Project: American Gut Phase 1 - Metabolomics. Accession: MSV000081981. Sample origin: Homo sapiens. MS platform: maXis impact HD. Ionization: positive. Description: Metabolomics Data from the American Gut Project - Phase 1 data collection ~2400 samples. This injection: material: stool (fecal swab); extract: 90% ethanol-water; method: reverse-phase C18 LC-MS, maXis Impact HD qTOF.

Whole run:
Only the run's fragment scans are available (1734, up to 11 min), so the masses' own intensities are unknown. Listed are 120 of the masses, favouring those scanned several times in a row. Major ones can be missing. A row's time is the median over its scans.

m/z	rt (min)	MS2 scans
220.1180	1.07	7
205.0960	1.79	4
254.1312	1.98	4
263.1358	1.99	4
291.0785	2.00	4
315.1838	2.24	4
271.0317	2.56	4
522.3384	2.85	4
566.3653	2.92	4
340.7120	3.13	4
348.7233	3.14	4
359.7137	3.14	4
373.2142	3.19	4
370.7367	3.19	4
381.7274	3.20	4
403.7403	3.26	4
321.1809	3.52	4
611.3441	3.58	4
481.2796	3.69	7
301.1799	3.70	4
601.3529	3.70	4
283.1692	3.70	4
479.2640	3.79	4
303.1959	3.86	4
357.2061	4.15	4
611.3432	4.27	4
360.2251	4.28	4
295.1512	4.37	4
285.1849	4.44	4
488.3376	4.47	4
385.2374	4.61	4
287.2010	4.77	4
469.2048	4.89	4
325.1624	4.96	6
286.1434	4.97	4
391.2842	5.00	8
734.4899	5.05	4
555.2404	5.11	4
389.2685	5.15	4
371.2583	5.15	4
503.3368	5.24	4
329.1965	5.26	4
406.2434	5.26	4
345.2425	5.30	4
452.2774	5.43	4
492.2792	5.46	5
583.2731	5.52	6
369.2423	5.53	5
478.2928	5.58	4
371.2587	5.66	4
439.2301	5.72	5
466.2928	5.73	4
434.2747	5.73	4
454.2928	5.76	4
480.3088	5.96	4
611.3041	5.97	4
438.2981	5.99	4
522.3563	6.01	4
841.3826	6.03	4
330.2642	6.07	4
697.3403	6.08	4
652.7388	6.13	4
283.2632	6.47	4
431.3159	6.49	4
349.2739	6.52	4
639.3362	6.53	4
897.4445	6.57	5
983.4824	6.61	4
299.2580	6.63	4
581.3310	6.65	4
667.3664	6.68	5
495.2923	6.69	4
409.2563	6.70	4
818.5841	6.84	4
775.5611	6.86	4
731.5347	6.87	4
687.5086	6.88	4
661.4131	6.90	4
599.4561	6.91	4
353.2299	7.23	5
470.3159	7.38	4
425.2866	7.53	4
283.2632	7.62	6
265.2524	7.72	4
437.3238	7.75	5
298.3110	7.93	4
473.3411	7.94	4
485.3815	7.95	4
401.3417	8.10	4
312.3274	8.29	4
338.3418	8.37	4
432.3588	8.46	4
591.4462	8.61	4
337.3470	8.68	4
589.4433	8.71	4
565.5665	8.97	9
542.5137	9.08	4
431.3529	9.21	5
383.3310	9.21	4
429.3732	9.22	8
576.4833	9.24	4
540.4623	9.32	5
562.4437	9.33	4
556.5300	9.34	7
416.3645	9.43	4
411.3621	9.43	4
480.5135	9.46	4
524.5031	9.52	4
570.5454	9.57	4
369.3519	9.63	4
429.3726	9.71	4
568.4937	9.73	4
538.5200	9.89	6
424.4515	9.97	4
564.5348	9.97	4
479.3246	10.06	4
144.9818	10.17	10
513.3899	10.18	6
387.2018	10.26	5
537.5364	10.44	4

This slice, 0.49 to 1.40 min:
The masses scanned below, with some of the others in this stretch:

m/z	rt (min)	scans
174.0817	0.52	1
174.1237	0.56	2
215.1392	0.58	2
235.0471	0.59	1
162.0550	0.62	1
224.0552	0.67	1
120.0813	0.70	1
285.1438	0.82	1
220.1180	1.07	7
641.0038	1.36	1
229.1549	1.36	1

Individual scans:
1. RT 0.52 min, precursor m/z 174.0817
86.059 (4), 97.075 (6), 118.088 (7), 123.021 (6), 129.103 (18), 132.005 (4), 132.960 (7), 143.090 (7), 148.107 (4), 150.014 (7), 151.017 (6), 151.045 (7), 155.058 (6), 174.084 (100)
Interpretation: By mass alone: 129.103 C6H13N2O+.

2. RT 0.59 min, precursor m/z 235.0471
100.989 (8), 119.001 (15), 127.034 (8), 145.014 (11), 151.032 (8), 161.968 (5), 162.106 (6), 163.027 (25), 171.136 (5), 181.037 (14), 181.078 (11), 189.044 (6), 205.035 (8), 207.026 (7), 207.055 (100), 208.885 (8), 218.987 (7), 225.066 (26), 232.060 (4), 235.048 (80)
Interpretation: Likely metal adduct ion.

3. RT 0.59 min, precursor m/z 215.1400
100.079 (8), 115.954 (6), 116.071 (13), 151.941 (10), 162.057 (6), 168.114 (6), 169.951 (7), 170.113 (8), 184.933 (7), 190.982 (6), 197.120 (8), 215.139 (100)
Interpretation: Composition C10H19N2O3+; not identified further. A better scan would help confirm this.

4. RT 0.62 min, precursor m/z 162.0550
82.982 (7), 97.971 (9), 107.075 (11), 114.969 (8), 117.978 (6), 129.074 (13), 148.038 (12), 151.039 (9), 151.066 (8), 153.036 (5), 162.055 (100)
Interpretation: Composition C9H8NO2+; not identified further. A better scan would help confirm this.

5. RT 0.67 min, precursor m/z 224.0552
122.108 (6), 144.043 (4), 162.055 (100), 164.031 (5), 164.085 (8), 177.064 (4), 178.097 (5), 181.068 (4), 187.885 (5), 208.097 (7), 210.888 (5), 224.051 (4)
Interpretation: Best ion formula, uncertain: C10H10NO5+.
Peak formulas, by exact mass: 162.055 C9H8NO2+ (loss of CH2O3)
Chance of each structure for C10H9NO5 [M+H]+: O=C(O)CC12OC1(O)Nc1ccc(O)cc12 (in silico) (5%); 3,6,7-trihydroxy-4H-isoquinoline-3-carboxylic acid, O=C(O)C1(O)Cc2cc(O)c(O)cc2C=N1 (5%); something else (90%)

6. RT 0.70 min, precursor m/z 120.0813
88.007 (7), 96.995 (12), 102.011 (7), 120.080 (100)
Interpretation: Best ion formula, uncertain: C8H10N+. A better scan would help confirm this.

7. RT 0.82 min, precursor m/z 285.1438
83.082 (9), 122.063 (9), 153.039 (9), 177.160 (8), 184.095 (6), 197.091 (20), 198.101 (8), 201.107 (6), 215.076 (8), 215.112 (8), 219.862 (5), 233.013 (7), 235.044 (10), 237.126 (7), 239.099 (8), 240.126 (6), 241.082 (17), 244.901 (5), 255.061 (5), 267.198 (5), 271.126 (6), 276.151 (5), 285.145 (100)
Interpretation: Best ion formula, uncertain: C13H21N2O5+. A better scan would help confirm this.

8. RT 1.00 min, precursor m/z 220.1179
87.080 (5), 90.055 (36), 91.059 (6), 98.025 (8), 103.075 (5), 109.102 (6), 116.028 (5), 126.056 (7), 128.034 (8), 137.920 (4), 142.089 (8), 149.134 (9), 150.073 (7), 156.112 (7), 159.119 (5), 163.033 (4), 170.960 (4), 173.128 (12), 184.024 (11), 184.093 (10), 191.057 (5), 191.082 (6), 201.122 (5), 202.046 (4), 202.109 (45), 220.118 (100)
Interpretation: Composition C9H18NO5+; not identified further.

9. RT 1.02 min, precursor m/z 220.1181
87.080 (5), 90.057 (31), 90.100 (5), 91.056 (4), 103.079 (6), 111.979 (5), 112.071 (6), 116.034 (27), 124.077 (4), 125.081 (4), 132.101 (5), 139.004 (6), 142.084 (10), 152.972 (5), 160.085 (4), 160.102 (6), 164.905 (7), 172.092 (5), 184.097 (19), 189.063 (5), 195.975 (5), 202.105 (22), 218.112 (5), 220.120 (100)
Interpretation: Mass differences fit 2 H2O to 184.097. By mass alone: 116.034 C4H6NO3+.

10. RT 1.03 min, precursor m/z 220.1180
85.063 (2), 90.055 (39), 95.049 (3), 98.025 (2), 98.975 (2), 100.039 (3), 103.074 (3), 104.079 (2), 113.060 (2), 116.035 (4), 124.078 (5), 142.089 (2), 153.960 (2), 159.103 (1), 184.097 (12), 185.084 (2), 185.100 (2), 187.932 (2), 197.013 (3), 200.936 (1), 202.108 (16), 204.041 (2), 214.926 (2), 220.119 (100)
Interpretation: [M+H]+ of C9H17NO5, probably pantothenic acid, CC(C)(CO)C(O)C(=O)NCCC(=O)O. A better scan would help confirm this.
Peak formulas, by exact mass: 90.055 C3H8NO2+ (loss of C6H10O3); 95.049 C6H7O+; 100.039 C4H6NO2+ (loss of C5H12O3); 103.074 C5H11O2+ (piece *C(O)C(C)(C)CO); 113.060 C6H9O2+ (loss of C3H9NO3); 184.097 C9H14NO3+ (loss of 2 H2O); 202.108 C9H16NO4+ (loss of H2O); 220.119 C9H18NO5+ (precursor)
Chance of each structure for C9H17NO5 [M+H]+: pantothenic acid, CC(C)(CO)C(O)C(=O)NCCC(=O)O (86%); something else (14%)

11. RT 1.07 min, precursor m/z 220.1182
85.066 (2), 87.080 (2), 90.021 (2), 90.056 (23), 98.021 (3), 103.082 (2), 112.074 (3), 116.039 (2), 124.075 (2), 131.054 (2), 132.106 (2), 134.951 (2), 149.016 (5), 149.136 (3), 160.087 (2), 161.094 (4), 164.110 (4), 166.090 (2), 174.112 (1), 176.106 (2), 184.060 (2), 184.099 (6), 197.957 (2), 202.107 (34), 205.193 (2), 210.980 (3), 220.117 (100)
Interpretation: Tentatively pantothenic acid, CC(C)(CO)C(O)C(=O)NCCC(=O)O (C9H17NO5, [M+H]+).

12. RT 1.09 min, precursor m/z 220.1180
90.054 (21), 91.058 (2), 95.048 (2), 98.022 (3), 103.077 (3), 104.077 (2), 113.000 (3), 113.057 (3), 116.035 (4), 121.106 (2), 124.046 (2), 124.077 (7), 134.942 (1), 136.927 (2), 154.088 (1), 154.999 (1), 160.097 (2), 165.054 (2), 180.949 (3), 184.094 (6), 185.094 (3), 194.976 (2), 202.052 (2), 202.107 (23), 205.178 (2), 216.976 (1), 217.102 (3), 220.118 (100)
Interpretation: Composition C9H18NO5+; not identified further. A better scan would help confirm this.

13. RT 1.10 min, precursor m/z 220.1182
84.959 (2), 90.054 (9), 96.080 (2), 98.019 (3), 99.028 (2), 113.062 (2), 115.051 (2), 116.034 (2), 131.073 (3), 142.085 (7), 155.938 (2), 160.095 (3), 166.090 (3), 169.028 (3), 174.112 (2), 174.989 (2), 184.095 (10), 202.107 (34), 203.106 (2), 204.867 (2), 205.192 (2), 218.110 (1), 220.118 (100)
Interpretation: [M+H]+ of C9H17NO5, probably pantothenic acid, CC(C)(CO)C(O)C(=O)NCCC(=O)O. A better scan would help confirm this.
Peak formulas, by exact mass: 90.054 C3H8NO2+ (loss of C6H10O3); 96.080 C6H10N+ (loss of C3H8O5); 116.034 C4H6NO3+ (piece *C(=O)NCCC(=O)O); 142.085 C7H12NO2+ (loss of C2H6O3); 174.112 C8H16NO3+ (loss of CH2O2); 202.107 C9H16NO4+ (loss of H2O)
Chance of each structure for C9H17NO5 [M+H]+: pantothenic acid, CC(C)(CO)C(O)C(=O)NCCC(=O)O (87%); something else (13%)

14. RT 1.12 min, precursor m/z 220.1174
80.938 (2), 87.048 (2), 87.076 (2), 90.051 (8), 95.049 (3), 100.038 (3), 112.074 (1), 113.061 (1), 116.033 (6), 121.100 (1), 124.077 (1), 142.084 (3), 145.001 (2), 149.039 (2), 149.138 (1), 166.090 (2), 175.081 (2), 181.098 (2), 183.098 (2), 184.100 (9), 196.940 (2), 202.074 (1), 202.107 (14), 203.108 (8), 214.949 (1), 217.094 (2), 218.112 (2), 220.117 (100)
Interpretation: Tentatively pantothenic acid, CC(C)(CO)C(O)C(=O)NCCC(=O)O (C9H17NO5, [M+H]+).

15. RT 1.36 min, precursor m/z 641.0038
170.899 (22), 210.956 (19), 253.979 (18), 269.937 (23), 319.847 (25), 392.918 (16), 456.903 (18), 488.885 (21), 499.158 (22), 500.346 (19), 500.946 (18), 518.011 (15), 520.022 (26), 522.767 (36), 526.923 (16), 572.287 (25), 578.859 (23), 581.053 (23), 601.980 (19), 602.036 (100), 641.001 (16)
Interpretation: Likely inorganic or metal-containing ion.

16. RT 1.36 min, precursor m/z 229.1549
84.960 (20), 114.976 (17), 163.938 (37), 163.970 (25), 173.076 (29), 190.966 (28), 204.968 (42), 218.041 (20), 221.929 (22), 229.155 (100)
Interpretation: Best ion formula, uncertain: C11H21N2O3+. A better scan would help confirm this. Some main peaks are unassigned, so the spectrum may be mixed.

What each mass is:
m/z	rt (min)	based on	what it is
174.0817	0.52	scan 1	unknown
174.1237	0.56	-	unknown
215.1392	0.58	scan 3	probably C10H19N2O3+
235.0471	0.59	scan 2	probably a metal adduct ion
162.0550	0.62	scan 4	probably C9H8NO2+
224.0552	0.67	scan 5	tentatively C10H10NO5+
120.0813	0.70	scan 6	tentatively C8H10N+
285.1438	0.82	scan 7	tentatively C13H21N2O5+
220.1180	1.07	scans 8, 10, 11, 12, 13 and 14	likely pantothenic acid, C9H17NO5 [M+H]+
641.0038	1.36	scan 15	probably an inorganic or metal-containing ion
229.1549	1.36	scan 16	tentatively C11H21N2O3+ (the spectrum may be mixed)